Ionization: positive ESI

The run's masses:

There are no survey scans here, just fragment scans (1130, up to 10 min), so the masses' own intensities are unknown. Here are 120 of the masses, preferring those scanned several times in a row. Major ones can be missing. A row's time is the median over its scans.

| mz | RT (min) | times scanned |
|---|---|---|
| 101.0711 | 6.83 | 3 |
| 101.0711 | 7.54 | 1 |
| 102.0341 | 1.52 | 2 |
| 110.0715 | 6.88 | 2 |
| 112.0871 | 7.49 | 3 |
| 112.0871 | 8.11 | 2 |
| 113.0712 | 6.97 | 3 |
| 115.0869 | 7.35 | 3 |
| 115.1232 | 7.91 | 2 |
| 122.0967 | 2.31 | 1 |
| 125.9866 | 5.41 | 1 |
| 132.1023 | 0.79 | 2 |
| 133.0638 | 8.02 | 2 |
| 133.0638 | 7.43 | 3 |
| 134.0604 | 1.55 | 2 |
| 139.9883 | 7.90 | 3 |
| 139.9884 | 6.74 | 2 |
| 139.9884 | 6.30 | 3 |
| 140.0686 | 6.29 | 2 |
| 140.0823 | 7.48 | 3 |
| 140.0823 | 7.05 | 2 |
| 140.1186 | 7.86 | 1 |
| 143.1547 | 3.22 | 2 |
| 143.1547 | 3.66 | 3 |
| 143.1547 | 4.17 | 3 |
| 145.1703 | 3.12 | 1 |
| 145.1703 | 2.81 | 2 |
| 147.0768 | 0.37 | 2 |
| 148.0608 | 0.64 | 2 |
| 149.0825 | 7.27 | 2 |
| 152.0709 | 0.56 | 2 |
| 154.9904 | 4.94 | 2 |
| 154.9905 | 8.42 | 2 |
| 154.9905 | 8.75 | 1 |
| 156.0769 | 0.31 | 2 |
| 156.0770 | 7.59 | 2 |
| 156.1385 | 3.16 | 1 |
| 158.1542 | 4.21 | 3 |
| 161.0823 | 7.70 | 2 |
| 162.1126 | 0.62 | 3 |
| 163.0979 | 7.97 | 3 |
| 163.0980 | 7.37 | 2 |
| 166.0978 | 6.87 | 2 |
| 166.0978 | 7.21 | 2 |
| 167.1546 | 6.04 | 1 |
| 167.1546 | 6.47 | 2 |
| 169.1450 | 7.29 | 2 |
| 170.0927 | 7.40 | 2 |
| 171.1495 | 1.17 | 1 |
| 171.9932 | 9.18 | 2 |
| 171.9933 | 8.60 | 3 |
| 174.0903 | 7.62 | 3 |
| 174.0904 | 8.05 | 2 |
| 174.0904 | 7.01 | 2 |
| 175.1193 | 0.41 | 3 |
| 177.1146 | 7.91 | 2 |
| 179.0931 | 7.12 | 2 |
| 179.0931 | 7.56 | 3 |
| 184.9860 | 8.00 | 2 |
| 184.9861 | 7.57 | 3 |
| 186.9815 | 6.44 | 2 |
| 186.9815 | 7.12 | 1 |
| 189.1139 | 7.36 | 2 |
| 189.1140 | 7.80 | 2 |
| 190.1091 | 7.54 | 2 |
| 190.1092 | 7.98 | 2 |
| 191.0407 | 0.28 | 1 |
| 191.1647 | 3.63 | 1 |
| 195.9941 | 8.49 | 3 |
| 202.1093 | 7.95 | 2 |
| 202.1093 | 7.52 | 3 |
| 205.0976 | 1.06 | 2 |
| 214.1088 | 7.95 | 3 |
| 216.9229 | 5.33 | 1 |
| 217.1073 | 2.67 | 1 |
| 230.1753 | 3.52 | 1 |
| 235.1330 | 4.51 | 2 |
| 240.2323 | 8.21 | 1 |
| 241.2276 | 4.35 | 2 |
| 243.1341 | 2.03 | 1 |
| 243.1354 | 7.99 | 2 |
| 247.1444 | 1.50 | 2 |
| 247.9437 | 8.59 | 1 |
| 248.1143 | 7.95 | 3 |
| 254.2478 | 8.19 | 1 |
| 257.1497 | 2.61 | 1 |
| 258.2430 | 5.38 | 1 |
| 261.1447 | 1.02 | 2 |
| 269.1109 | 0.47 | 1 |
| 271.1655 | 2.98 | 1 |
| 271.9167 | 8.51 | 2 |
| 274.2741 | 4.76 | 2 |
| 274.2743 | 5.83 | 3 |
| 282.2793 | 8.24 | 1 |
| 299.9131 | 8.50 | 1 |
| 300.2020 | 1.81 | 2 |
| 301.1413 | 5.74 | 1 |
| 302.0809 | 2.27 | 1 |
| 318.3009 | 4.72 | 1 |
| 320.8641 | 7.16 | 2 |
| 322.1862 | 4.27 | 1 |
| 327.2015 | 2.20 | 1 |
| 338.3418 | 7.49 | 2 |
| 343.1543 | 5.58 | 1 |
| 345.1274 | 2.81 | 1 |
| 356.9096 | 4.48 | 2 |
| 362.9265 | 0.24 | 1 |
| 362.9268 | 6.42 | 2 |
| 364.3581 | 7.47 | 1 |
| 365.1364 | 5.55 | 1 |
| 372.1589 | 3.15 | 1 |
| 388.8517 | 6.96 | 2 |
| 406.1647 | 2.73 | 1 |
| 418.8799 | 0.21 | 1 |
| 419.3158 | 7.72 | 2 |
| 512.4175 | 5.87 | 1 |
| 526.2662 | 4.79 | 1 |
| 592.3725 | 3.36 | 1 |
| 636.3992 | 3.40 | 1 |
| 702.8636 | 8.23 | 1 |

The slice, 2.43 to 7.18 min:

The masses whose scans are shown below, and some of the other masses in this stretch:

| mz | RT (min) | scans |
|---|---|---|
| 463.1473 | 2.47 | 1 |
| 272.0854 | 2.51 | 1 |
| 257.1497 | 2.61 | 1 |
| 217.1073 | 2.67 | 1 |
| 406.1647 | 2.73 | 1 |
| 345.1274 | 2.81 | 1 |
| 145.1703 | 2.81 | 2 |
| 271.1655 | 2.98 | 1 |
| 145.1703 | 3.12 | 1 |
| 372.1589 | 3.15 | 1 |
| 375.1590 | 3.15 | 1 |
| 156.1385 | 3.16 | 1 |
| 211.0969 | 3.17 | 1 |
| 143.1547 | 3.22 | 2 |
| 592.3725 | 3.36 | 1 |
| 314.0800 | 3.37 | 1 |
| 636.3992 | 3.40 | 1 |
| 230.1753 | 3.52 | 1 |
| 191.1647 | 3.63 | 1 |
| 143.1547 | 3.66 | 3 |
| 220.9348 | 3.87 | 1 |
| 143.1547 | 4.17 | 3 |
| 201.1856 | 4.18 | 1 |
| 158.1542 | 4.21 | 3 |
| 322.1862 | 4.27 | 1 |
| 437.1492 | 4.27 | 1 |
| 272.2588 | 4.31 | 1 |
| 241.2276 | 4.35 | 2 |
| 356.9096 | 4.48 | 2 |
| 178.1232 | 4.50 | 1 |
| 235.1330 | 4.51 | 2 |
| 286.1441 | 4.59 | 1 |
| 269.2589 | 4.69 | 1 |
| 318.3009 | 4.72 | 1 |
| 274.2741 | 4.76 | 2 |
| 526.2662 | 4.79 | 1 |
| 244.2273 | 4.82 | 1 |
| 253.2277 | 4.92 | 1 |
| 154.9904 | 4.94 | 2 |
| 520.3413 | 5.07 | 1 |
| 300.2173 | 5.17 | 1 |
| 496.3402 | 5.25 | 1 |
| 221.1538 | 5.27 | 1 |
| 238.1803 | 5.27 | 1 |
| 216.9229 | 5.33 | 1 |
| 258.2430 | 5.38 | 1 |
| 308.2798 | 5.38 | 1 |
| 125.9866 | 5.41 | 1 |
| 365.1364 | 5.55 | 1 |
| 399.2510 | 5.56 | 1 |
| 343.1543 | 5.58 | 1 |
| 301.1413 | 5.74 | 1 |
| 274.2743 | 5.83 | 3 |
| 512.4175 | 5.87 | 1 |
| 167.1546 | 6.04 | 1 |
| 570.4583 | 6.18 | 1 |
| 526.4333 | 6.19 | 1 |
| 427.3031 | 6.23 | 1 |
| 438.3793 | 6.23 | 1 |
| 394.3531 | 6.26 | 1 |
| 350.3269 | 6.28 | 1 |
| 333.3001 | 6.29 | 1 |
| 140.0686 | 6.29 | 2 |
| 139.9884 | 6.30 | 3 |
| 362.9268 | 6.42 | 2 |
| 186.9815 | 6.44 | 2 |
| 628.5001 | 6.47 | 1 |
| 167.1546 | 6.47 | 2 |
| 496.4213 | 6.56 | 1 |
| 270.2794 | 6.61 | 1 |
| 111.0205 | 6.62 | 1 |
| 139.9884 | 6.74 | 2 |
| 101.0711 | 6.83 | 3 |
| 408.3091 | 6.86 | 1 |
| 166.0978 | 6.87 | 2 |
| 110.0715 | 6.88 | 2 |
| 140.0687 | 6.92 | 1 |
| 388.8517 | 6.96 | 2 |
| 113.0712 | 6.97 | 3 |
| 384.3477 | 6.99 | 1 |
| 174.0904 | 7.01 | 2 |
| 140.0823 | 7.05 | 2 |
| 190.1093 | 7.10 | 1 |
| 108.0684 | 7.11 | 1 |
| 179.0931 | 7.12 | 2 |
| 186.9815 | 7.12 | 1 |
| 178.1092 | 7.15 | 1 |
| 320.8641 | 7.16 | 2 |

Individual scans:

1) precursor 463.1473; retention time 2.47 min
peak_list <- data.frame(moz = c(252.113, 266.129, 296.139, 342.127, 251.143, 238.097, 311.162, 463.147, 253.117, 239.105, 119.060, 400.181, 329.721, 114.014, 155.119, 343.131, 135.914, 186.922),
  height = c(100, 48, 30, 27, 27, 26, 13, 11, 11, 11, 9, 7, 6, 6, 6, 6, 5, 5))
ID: Tentative formulas, best first: C21H27N4O4S2+ 0.52. The first would be C21H26N4O4S2 as [M+H]+. Under C21H27N4O4S2+: peaks explained: 342.127 C18H20N3O2S+, 296.139 C17H18N3O2+, 266.129 C16H16N3O+, 252.113 C15H14N3O+, 238.097 C14H12N3O+, 155.119 C8H15N2O+, 119.060 C7H7N2+.

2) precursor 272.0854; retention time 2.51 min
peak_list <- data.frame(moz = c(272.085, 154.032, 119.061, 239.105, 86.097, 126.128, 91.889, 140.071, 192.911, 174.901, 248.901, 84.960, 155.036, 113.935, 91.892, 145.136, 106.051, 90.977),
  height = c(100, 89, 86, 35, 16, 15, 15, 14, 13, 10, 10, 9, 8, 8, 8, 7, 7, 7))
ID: Tentative formulas, best first: C14H14N3OS+ 0.65. The first would be C14H13N3OS as [M+H]+. Under C14H14N3OS+: fragment formulas: 154.032 C7H8NOS+, 119.061 C7H7N2+.

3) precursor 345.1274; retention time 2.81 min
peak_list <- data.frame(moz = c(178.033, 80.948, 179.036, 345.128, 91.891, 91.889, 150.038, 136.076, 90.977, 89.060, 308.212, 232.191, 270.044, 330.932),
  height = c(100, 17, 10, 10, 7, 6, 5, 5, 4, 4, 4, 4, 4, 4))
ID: [M+H]+ of C18H20N2O3S; best candidate, uncertain: CNCCN1C(=O)C(O)C(c2ccc(O)cc2)Sc2ccccc21.
Peaks: 345.128 = C18H21N2O3S+ precursor; 178.033 = C9H8NOS+; 150.038 = C8H8NS+; 136.076 = C8H10NO+
Chance of each structure for C18H20N2O3S [M+H]+: CNCCN1C(=O)C(O)C(c2ccc(O)cc2)Sc2ccccc21, p=0.70; other, p=0.30

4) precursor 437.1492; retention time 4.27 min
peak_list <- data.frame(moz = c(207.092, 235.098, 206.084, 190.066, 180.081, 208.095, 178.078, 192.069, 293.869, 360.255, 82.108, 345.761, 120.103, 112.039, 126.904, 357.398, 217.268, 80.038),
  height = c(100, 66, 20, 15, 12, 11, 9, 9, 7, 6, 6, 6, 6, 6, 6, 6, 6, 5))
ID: C22H21ClN6O2, [M+H]+: Losartan carboxylic acid or an isomer (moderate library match). CCCCc1nc(Cl)c(C(=O)O)n1Cc1ccc(-c2ccccc2-c2nn[nH]n2)cc1.
Peaks: 235.098 = C14H11N4+; 207.092 = C14H11N2+; 206.084 = C14H10N2+•; 190.066 = C14H8N+; 180.081 = C13H10N+

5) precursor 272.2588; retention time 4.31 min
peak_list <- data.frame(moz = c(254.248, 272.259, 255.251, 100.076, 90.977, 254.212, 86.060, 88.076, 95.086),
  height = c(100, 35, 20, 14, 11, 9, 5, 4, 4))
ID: Likely formula C16H33NO2 ([M+H]+, ion C16H34NO2+).
Peaks: 272.259 = C16H34NO2+ precursor; 254.248 = C16H32NO+ (loss of H2O); 100.076 = C5H10NO+; 95.086 = C7H11+; 88.076 = C4H10NO+; 86.060 = C4H8NO+
Chance of each structure for C16H33NO2 [M+H]+: CCCCCCCCCCCCN1CCOC(O)C1 (in silico), p=0.11; other, p=0.89

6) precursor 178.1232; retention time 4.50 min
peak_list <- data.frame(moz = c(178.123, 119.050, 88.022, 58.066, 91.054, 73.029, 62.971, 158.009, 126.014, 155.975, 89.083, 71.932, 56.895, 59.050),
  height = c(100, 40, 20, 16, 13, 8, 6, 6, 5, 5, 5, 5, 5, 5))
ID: Composition C11H16NO+; not identified further.
Peaks: 178.123 = C11H16NO+ precursor; 119.050 = C8H7O+ (loss of C3H9N); 91.054 = C7H7+ (loss of C4H9NO); 59.050 = C3H7O+; 58.066 = C3H8N+
Chance of each structure for C11H16NO [M]+: trimethyl(phenacyl)azanium, C[N+](C)(C)CC(=O)c1ccccc1, p=0.22; (2-formylphenyl)methyl-trimethylazanium, C[N+](C)(C)Cc1ccccc1C=O, p=0.14; (3-formylphenyl)methyl-trimethylazanium, C[N+](C)(C)Cc1cccc(C=O)c1, p=0.10; (4-formylphenyl)methyl-trimethylazanium, C[N+](C)(C)Cc1ccc(C=O)cc1, p=0.03; other, p=0.51

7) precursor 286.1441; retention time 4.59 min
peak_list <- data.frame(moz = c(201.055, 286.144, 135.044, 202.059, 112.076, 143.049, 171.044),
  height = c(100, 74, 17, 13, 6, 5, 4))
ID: [M+H]+, C17H19NO3, O=C(C=CC=Cc1ccc2c(c1)OCO2)N1CCCCC1, Piperine [level 2]. Belongs to Alkaloids and derivatives.
Peaks: 286.144 = C17H20NO3+ precursor; 201.055 = C12H9O3+ (loss of C5H11N); 171.044 = C11H7O2+; 143.049 = C10H7O+; 135.044 = C8H7O2+; 112.076 = C6H10NO+

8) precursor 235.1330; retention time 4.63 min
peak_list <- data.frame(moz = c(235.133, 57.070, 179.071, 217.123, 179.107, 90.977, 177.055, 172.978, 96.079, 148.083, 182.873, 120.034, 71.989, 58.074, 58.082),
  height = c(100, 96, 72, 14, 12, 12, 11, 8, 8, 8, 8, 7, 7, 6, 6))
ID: Likely formula C14H18O3 ([M+H]+, ion C14H19O3+).
Peaks: 235.133 = C14H19O3+ precursor; 217.123 = C14H17O2+ (loss of H2O); 179.107 = C11H15O2+ (loss of C3H4O); 179.071 = C10H11O3+ (loss of C4H8); 177.055 = C10H9O3+ (loss of C4H10); 57.070 = C4H9+
Chance of each structure for C14H18O3 [M+H]+: 7-tert-butyl-5,8-dihydroxy-3,4-dihydro-2H-naphthalen-1-one, CC(C)(C)c1cc(O)c2c(c1O)C(=O)CCC2, p=0.09; 1-(3-acetyl-5-tert-butyl-2-hydroxyphenyl)ethanone, CC(=O)c1cc(C(C)(C)C)cc(C(C)=O)c1O, p=0.04; CC(C)(C)c1cc(C(=O)O)c(O)c2c1CCC2, p=0.04; other, p=0.83

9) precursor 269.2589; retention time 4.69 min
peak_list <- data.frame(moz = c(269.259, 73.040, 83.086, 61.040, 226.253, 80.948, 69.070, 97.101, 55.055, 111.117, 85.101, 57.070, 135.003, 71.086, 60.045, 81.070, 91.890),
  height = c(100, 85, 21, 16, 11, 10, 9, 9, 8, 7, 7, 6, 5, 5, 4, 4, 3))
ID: Likely formula C16H32N2O ([M+H]+, ion C16H33N2O+).
Peaks: 269.259 = C16H33N2O+ precursor; 226.253 = C15H32N+ (loss of HNCO); 111.117 = C8H15+; 97.101 = C7H13+; 85.101 = C6H13+; 83.086 = C6H11+; 81.070 = C6H9+; 73.040 = C2H5N2O+; 71.086 = C5H11+; 69.070 = C5H9+; 60.045 = C2H6NO+; 57.070 = C4H9+; 55.055 = C4H7+

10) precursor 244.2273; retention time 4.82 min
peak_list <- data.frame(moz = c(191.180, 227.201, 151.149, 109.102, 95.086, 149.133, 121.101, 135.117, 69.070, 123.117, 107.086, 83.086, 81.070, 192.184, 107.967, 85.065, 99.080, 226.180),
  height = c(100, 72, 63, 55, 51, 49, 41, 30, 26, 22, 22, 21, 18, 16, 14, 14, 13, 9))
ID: Composition C14H30NO2+; not identified further.
Peaks: 227.201 = C14H27O2+ (loss of NH3); 191.180 = C14H23+ (loss of 2 H2O + NH3); 151.149 = C11H19+; 149.133 = C11H17+; 123.117 = C9H15+; 121.101 = C9H13+; 109.102 = C8H13+; 107.086 = C8H11+; 99.080 = C6H11O+; 95.086 = C7H11+; 85.065 = C5H9O+; 83.086 = C6H11+; 81.070 = C6H9+; 69.070 = C5H9+

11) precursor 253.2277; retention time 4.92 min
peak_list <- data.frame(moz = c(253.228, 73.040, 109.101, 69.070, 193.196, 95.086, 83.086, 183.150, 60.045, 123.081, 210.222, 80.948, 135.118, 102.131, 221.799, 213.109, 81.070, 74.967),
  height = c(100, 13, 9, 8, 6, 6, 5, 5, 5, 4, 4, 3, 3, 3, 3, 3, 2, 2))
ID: Composition C15H29N2O+; not identified further.
Peaks: 253.228 = C15H29N2O+ precursor; 210.222 = C14H28N+ (loss of HNCO); 193.196 = C14H25+ (loss of CH4N2O); 183.150 = C10H19N2O+ (loss of C5H10); 135.118 = C10H15+; 123.081 = C8H11O+; 109.101 = C8H13+; 95.086 = C7H11+; 83.086 = C6H11+; 81.070 = C6H9+; 73.040 = C2H5N2O+; 69.070 = C5H9+; 60.045 = C2H6NO+

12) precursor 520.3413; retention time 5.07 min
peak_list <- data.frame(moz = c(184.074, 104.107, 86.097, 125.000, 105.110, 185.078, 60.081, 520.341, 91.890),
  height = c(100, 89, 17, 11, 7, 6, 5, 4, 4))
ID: lysophosphatidylcholine; LPC 18:2; C26H50NO7P; [M+H]+. The chain is known only by its carbons and double bonds.
Peaks: 520.341 = C26H51NO7P+ precursor; 184.074 = C5H15NO4P+; 125.000 = C2H6O4P+; 104.107 = C5H14NO+; 86.097 = C5H12N+; 60.081 = C3H10N+

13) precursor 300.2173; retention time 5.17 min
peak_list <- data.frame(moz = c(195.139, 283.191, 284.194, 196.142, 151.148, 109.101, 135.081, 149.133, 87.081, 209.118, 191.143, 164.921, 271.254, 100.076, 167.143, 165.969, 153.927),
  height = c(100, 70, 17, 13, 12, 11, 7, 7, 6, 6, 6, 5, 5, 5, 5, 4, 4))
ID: Composition C16H30NO4+; not identified further.
Peaks: 283.191 = C16H27O4+ (loss of NH3); 195.139 = C12H19O2+; 191.143 = C13H19O+; 167.143 = C11H19O+; 151.148 = C11H19+; 149.133 = C11H17+; 135.081 = C9H11O+; 109.101 = C8H13+; 87.081 = C5H11O+

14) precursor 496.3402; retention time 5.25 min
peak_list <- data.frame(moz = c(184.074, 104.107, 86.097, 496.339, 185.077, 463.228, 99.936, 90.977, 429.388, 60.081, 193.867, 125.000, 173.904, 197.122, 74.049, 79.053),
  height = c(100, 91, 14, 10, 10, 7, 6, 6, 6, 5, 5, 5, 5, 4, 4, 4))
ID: Fragments are those of a lysophosphatidylcholine. Mass fits LPC 16:0, C24H50NO7P, as [M+H]+. The spectrum gives chain length, not branching or attachment site.
Peaks: 496.339 = C24H51NO7P+ precursor; 184.074 = C5H15NO4P+; 125.000 = C2H6O4P+; 104.107 = C5H14NO+; 86.097 = C5H12N+; 60.081 = C3H10N+

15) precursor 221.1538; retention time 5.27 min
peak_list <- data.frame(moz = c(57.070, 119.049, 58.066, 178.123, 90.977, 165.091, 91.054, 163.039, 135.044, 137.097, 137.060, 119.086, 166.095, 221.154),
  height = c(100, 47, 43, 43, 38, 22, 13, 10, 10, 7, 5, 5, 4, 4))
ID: Likely 2,6-Di-tert-butyl-1,4-benzoquinone, CC(C)(C)C1=CC(=O)C=C(C(C)(C)C)C1=O (C14H20O2, [M+H]+).
Peaks: 221.154 = C14H21O2+ precursor; 165.091 = C10H13O2+ (loss of C4H8); 137.097 = C9H13O+ (loss of C5H8O); 137.060 = C8H9O2+ (loss of C6H12); 135.044 = C8H7O2+ (loss of C6H14); 119.086 = C9H11+; 119.049 = C8H7O+; 91.054 = C7H7+; 57.070 = C4H9+
Chance of each structure for C14H20O2 [M+H]+: 2,6-Di-tert-butyl-1,4-benzoquinone, CC(C)(C)C1=CC(=O)C=C(C(C)(C)C)C1=O, p=0.83; CC(C)(C)C1=CC(=O)C(C(C)(C)C)=CC1=O, p=0.07; other, p=0.10

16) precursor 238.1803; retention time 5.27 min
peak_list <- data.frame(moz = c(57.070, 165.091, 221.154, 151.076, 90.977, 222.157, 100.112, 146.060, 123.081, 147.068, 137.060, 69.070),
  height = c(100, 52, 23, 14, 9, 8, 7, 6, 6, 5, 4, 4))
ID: Comes out with scan 15, and the two masses fit one molecule, C14H20O2, as [M+H]+ there and [M+NH4]+ here. The ion is then C14H24NO2+.
Peaks: 221.154 = C14H21O2+ (loss of NH3); 165.091 = C10H13O2+ (loss of C4H11N); 151.076 = C9H11O2+ (loss of C5H13N); 137.060 = C8H9O2+; 123.081 = C8H11O+; 69.070 = C5H9+; 57.070 = C4H9+

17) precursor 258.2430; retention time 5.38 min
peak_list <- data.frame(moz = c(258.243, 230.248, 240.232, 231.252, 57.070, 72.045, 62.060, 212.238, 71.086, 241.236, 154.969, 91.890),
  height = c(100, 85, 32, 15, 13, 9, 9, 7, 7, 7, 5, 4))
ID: Likely formula C15H31NO2 ([M+H]+, ion C15H32NO2+). Likely class: Carboxylic acids and derivatives.
Peaks: 258.243 = C15H32NO2+ precursor; 240.232 = C15H30NO+ (loss of H2O); 230.248 = C14H32NO+ (loss of CO); 212.238 = C14H30N+ (loss of CH2O2); 72.045 = C3H6NO+; 71.086 = C5H11+; 62.060 = C2H8NO+; 57.070 = C4H9+
Chance of each structure for C15H31NO2 [M+H]+: CCCCCCCCCCCCN(C=O)CCO (in silico), p=0.20; other, p=0.80

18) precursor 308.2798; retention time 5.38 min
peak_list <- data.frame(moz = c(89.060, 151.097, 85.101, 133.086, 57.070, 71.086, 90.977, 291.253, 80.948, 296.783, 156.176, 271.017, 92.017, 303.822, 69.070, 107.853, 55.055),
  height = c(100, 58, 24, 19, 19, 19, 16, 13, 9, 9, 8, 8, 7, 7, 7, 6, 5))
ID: Likely formula C16H34O4 ([M+NH4]+, ion C16H38NO4+). Likely class: Organooxygen compounds.
Peaks: 291.253 = C16H35O4+ (loss of NH3); 151.097 = C6H15O4+; 85.101 = C6H13+; 71.086 = C5H11+; 69.070 = C5H9+; 57.070 = C4H9+; 55.055 = C4H7+
Chance of each structure for C16H34O4 [M+NH4]+: 2-[2-(2-decoxyethoxy)ethoxy]ethanol, CCCCCCCCCCOCCOCCOCCO, p=0.49; 2-[2-[2-(8-methylnonoxy)ethoxy]ethoxy]ethanol, CC(C)CCCCCCCOCCOCCOCCO, p=0.14; 2-[2-[2-(3-methylnonoxy)ethoxy]ethoxy]ethanol, CCCCCCC(C)CCOCCOCCOCCO, p=0.06; 2-[2-[2-(7-methylnonoxy)ethoxy]ethoxy]ethanol, CCC(C)CCCCCCOCCOCCOCCO, p=0.04; other, p=0.27

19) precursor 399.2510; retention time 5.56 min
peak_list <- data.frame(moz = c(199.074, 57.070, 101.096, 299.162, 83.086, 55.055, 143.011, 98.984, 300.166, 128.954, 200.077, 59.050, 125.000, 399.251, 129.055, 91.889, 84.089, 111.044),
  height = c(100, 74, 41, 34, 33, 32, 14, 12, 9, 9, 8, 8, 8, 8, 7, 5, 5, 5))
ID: C18H39O7P, seen as [M+H]+; assigned to Tri(butoxyethyl)phosphate, CCCCOCCOP(=O)(OCCOCCCC)OCCOCCCC. Likely class: Organic phosphoric acids and derivatives.
Peaks: 399.251 = C18H40O7P+ precursor; 299.162 = C12H28O6P+; 199.074 = C6H16O5P+; 143.011 = C2H8O5P+; 129.055 = C6H9O3+; 125.000 = C2H6O4P+; 111.044 = C6H7O2+; 101.096 = C6H13O+; 98.984 = H4O4P+; 83.086 = C6H11+; 59.050 = C3H7O+; 57.070 = C4H9+; 55.055 = C4H7+
Chance of each structure for C18H39O7P [M+H]+: Tri(butoxyethyl)phosphate, CCCCOCCOP(=O)(OCCOCCCC)OCCOCCCC, p=0.95; other, p=0.05

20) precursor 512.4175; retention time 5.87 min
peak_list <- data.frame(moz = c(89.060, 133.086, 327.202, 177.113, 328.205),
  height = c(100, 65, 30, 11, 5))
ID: Likely formula C26H54O8 ([M+NH4]+, ion C26H58NO8+). Likely class: Organooxygen compounds.
Peaks: 327.202 = C14H31O8+; 177.113 = C8H17O4+; 133.086 = C6H13O3+; 89.060 = C4H9O2+

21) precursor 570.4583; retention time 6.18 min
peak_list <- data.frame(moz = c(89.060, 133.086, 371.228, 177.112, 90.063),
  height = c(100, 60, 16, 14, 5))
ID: Likely formula C29H60O9 ([M+NH4]+, ion C29H64NO9+). Likely class: Organooxygen compounds.
Peaks: 371.228 = C16H35O9+; 177.112 = C8H17O4+; 133.086 = C6H13O3+; 89.060 = C4H9O2+
Chance of each structure for C29H60O9 [M+NH4]+: CCCCCCCCCCCC(C)OCCOCCOCCOCCOCCOCCOCCOCCO, p=0.26; CCCCCCCCCCCCCOCCOCCOCCOCCOCCOCCOCCOCCO, p=0.14; CCCCCCCCCCC(CC)OCCOCCOCCOCCOCCOCCOCCOCCO (in silico), p=0.04; CCCCCCC(CCCCCC)OCCOCCOCCOCCOCCOCCOCCOCCO (in silico), p=0.03; other, p=0.53

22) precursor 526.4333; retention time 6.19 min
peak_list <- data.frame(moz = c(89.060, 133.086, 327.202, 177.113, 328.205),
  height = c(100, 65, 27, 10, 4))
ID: Likely formula C27H56O8 ([M+NH4]+, ion C27H60NO8+). Likely class: Organooxygen compounds.
Peaks: 327.202 = C14H31O8+
Chance of each structure for C27H56O8 [M+NH4]+: CCCCCCCCCCCCCOCCOCCOCCOCCOCCOCCOCCO, p=0.19; CCCCCCCCCCCC(C)OCCOCCOCCOCCOCCOCCOCCO (in silico), p=0.10; other, p=0.71

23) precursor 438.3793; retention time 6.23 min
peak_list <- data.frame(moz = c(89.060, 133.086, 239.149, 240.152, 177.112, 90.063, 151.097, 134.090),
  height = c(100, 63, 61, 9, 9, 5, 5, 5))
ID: Likely formula C23H48O6 ([M+NH4]+, ion C23H52NO6+). Likely class: Organooxygen compounds.
Peaks: 239.149 = C10H23O6+; 151.097 = C6H15O4+
Chance of each structure for C23H48O6 [M+NH4]+: 2-[2-[2-[2-(2-tridecoxyethoxy)ethoxy]ethoxy]ethoxy]ethanol, CCCCCCCCCCCCCOCCOCCOCCOCCOCCO, p=0.13; CCCCCCCCCCCC(C)OCCOCCOCCOCCOCCO (in silico), p=0.08; CCCCCCCC(CCCCC)OCCOCCOCCOCCOCCO, p=0.03; other, p=0.76

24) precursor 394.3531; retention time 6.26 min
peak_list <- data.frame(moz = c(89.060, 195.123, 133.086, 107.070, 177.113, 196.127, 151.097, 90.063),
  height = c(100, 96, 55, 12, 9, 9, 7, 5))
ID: Likely formula C21H44O5 ([M+NH4]+, ion C21H48NO5+). Likely class: Organooxygen compounds.
Peaks: 195.123 = C8H19O5+; 151.097 = C6H15O4+; 107.070 = C4H11O3+
Chance of each structure for C21H44O5 [M+NH4]+: 2-[2-[2-(2-tridecoxyethoxy)ethoxy]ethoxy]ethanol, CCCCCCCCCCCCCOCCOCCOCCOCCO, p=0.13; 2-[2-[2-(2-tridecan-7-yloxyethoxy)ethoxy]ethoxy]ethanol, CCCCCCC(CCCCCC)OCCOCCOCCOCCO, p=0.06; CCCCCCCCCCCC(C)OCCOCCOCCOCCO (in silico), p=0.04; other, p=0.77

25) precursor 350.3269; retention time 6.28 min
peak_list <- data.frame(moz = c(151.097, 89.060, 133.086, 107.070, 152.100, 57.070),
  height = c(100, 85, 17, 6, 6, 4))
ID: Tentatively 2-[2-(2-tridecoxyethoxy)ethoxy]ethanol, CCCCCCCCCCCCCOCCOCCOCCO or a related isomer (C19H40O4, [M+NH4]+). Likely class: Organooxygen compounds.
Peaks: 151.097 = C6H15O4+; 107.070 = C4H11O3+; 57.070 = C4H9+

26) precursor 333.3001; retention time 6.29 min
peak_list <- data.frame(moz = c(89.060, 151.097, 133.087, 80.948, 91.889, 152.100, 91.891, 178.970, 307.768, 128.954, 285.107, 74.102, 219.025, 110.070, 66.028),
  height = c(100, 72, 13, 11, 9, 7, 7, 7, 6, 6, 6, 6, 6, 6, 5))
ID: Appears at about the same time as scan 25, and together they fit one molecule, C19H40O4, as [M+NH4]+ there and [M+H]+ here. That would make the ion C19H41O4+.
Peaks: 151.097 = C6H15O4+

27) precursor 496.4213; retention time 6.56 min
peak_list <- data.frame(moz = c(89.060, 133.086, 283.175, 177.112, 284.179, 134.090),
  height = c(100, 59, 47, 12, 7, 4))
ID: Likely formula C26H54O7 ([M+NH4]+, ion C26H58NO7+).
Peaks: 283.175 = C12H27O7+

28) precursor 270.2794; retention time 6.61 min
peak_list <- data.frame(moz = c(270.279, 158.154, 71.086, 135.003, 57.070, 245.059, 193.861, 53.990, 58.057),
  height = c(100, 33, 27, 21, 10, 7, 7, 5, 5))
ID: Likely formula C17H35NO ([M+H]+, ion C17H36NO+).
Peaks: 270.279 = C17H36NO+ precursor; 158.154 = C9H20NO+; 71.086 = C5H11+; 57.070 = C4H9+
Chance of each structure for C17H35NO [M+H]+: N,N-bis(2-ethylhexyl)formamide, CCCCC(CC)CN(C=O)CC(CC)CCCC, p=0.24; N-octylnonanamide, CCCCCCCCNC(=O)CCCCCCCC, p=0.06; N,N-dioctylformamide, CCCCCCCCN(C=O)CCCCCCCC, p=0.04; other, p=0.66

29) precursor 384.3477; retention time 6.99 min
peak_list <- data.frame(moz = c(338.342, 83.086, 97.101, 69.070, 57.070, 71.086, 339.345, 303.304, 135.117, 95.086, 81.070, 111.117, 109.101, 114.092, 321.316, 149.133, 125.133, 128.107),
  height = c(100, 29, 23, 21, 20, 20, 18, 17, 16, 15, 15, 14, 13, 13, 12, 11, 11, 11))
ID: Likely formula C23H45NO3 ([M+H]+, ion C23H46NO3+).
Peaks: 338.342 = C22H44NO+ (loss of CH2O2); 321.316 = C22H41O+ (loss of CH5NO2); 303.304 = C22H39+; 149.133 = C11H17+; 135.117 = C10H15+; 128.107 = C7H14NO+; 125.133 = C9H17+; 114.092 = C6H12NO+; 111.117 = C8H15+; 109.101 = C8H13+; 97.101 = C7H13+; 95.086 = C7H11+; 83.086 = C6H11+; 81.070 = C6H9+; 71.086 = C5H11+; 69.070 = C5H9+; 57.070 = C4H9+
Chance of each structure for C23H45NO3 [M+H]+: 23-amino-23-oxotricosanoic acid, NC(=O)CCCCCCCCCCCCCCCCCCCCCC(=O)O, p=0.14; other, p=0.86

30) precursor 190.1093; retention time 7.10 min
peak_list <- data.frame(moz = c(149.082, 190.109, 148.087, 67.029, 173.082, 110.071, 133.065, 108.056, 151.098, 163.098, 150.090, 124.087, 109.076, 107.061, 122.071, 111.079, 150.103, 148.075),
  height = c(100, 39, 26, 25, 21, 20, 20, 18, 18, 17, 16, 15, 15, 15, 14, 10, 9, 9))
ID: Composition C9H12N5+; not identified further.
Peaks: 190.109 = C9H12N5+ precursor; 173.082 = C9H9N4+ (loss of NH3); 163.098 = C8H11N4+ (loss of HCN); 151.098 = C7H11N4+ (loss of C2HN); 150.103 = C8H12N3+ (loss of CN2); 150.090 = C7H10N4+•; 149.082 = C7H9N4+ (loss of C2H3N); 148.087 = C8H10N3+ (loss of CH2N2); 124.087 = C6H10N3+ (loss of C3H2N2); 122.071 = C6H8N3+ (loss of C3H4N2); 110.071 = C5H8N3+ (loss of C4H4N2); 109.076 = C6H9N2+ (loss of C3H3N3); 108.056 = C5H6N3+ (loss of C4H6N2); 107.061 = C6H7N2+ (loss of C3H5N3); 67.029 = C3H3N2+

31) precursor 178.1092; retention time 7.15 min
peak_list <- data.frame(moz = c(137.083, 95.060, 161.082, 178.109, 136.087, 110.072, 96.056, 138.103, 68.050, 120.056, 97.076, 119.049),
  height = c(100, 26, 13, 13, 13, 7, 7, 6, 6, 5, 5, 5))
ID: Composition C8H12N5+; not identified further.
Peaks: 178.109 = C8H12N5+ precursor; 161.082 = C8H9N4+ (loss of NH3); 138.103 = C7H12N3+ (loss of CN2); 137.083 = C6H9N4+ (loss of C2H3N); 136.087 = C7H10N3+ (loss of CH2N2); 120.056 = C6H6N3+ (loss of C2H6N2); 110.072 = C5H8N3+ (loss of C3H4N2); 97.076 = C5H9N2+ (loss of C3H3N3); 96.056 = C4H6N3+ (loss of C4H6N2); 95.060 = C5H7N2+ (loss of C3H5N3); 68.050 = C4H6N+

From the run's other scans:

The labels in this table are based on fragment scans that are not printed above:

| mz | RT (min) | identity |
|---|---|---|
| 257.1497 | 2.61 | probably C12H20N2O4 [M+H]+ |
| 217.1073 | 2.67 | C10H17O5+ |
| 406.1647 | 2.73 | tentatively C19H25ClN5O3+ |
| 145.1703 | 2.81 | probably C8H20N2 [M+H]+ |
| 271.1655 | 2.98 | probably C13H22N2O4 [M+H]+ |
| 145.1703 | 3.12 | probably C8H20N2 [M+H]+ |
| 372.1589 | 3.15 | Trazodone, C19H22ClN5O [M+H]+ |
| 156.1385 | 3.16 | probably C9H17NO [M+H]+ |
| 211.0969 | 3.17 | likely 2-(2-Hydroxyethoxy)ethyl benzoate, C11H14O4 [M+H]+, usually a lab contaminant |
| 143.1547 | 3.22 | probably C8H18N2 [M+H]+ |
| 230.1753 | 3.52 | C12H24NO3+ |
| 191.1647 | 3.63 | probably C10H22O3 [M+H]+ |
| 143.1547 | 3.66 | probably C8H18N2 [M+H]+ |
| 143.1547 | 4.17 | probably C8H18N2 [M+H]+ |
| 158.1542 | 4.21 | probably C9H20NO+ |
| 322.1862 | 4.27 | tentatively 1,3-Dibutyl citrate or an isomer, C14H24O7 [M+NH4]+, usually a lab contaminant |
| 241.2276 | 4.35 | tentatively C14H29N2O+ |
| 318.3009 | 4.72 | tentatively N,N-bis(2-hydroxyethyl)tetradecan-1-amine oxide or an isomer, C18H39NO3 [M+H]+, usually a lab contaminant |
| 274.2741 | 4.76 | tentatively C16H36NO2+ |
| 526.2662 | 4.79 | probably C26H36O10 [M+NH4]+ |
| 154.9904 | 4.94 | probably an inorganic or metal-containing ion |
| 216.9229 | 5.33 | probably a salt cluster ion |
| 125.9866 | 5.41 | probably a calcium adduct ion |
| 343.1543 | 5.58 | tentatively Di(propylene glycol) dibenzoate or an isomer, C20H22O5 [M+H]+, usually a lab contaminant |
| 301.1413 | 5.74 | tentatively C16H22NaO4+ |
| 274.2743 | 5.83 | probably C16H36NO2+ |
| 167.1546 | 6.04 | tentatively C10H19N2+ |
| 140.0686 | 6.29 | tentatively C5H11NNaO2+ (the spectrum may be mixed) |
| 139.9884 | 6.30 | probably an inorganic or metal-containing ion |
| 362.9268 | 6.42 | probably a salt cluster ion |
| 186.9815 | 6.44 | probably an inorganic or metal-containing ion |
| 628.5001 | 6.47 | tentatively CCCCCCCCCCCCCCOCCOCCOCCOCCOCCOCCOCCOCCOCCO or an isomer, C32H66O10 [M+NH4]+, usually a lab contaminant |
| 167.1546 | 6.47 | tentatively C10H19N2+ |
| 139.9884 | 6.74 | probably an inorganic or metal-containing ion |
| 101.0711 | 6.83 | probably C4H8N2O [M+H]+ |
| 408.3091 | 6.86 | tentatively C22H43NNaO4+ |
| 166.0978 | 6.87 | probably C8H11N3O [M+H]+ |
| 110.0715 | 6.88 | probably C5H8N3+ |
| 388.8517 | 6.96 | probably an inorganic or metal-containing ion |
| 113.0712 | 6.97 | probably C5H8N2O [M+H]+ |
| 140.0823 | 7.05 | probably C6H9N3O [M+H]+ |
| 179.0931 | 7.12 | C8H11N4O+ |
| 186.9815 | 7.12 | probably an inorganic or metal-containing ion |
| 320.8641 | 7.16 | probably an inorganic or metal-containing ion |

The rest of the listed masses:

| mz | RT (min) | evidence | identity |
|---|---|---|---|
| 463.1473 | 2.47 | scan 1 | unknown |
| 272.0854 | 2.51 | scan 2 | unknown |
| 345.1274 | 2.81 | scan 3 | tentatively CNCCN1C(=O)C(O)C(c2ccc(O)cc2)Sc2ccccc21, C18H20N2O3S [M+H]+ |
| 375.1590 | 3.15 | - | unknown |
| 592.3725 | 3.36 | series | likely a PEG-type polymer or detergent, one of a series 44.026 Da apart in neutral mass |
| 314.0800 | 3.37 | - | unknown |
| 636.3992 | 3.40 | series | likely a PEG-type polymer or detergent, one of a series 44.026 Da apart in neutral mass |
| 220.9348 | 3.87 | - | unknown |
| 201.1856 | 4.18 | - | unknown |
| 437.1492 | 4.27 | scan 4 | tentatively Losartan carboxylic acid or an isomer, C22H21ClN6O2 [M+H]+ |
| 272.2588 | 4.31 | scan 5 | probably C16H33NO2 [M+H]+ |
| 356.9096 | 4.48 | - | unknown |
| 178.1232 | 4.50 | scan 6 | C11H16NO+ |
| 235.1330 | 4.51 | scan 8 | probably C14H18O3 [M+H]+ |
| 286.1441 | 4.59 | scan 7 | putatively Piperine, C17H19NO3 [M+H]+ |
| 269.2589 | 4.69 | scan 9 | probably C16H32N2O [M+H]+ |
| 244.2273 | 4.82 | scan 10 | C14H30NO2+ |
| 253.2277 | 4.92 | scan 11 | C15H29N2O+ |
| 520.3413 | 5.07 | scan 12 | LPC 18:2, C26H50NO7P [M+H]+ |
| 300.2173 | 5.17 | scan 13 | C16H30NO4+ |
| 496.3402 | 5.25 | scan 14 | LPC 16:0, C24H50NO7P [M+H]+ |
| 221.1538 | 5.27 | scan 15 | likely 2,6-Di-tert-butyl-1,4-benzoquinone, C14H20O2 [M+H]+, usually a lab contaminant |
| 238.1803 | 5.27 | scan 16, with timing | probably [M+NH4]+ of the molecule that gives 221.1538 (likely 2,6-Di-tert-butyl-1,4-benzoquinone), usually a lab contaminant |
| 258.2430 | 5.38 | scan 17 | probably C15H31NO2 [M+H]+ |
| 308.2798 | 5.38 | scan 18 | probably C16H34O4 [M+NH4]+ |
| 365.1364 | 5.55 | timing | probably [M+Na]+ of the molecule that gives 343.1543 (tentatively Di(propylene glycol) dibenzoate or an isomer), usually a lab contaminant |
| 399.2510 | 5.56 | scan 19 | Tri(butoxyethyl)phosphate, C18H39O7P [M+H]+, usually a lab contaminant |
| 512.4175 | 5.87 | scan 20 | probably C26H54O8 [M+NH4]+, in a PEG-type series, so probably a contaminant |
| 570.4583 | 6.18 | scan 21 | probably C29H60O9 [M+NH4]+, in a PEG-type series, so probably a contaminant |
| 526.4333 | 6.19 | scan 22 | probably C27H56O8 [M+NH4]+, in a PEG-type series, so probably a contaminant |
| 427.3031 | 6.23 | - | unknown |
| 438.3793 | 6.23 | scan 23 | probably C23H48O6 [M+NH4]+, in a PEG-type series, so probably a contaminant |
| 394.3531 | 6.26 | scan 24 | probably C21H44O5 [M+NH4]+, in a PEG-type series, so probably a contaminant |
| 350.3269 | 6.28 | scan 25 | tentatively 2-[2-(2-tridecoxyethoxy)ethoxy]ethanol or an isomer, C19H40O4 [M+NH4]+, usually a lab contaminant |
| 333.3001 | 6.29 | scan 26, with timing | probably [M+H]+ of the molecule that gives 350.3269 (tentatively 2-[2-(2-tridecoxyethoxy)ethoxy]ethanol or an isomer), usually a lab contaminant |
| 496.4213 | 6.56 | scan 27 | probably C26H54O7 [M+NH4]+, in a PEG-type series, so probably a contaminant |
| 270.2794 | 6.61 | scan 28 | probably C17H35NO [M+H]+ |
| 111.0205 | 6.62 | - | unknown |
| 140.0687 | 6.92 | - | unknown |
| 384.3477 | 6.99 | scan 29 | probably C23H45NO3 [M+H]+ |
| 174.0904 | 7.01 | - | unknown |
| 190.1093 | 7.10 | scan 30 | C9H12N5+ |
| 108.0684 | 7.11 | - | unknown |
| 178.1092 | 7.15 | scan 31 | C8H12N5+ |

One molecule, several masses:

- At 5.27 min, 2 masses probably come from one molecule, likely 2,6-Di-tert-butyl-1,4-benzoquinone (C14H20O2), usually a lab contaminant: 221.1538 [M+H]+ and 238.1803 [M+NH4]+.
- At 5.58 min, 2 masses probably come from one molecule, tentatively Di(propylene glycol) dibenzoate or an isomer (C20H22O5), usually a lab contaminant: 343.1543 [M+H]+ and 365.1364 [M+Na]+.
- At 6.28 min, 2 masses probably come from one molecule, tentatively 2-[2-(2-tridecoxyethoxy)ethoxy]ethanol or an isomer (C19H40O4), usually a lab contaminant: 350.3269 [M+NH4]+ and 333.3001 [M+H]+.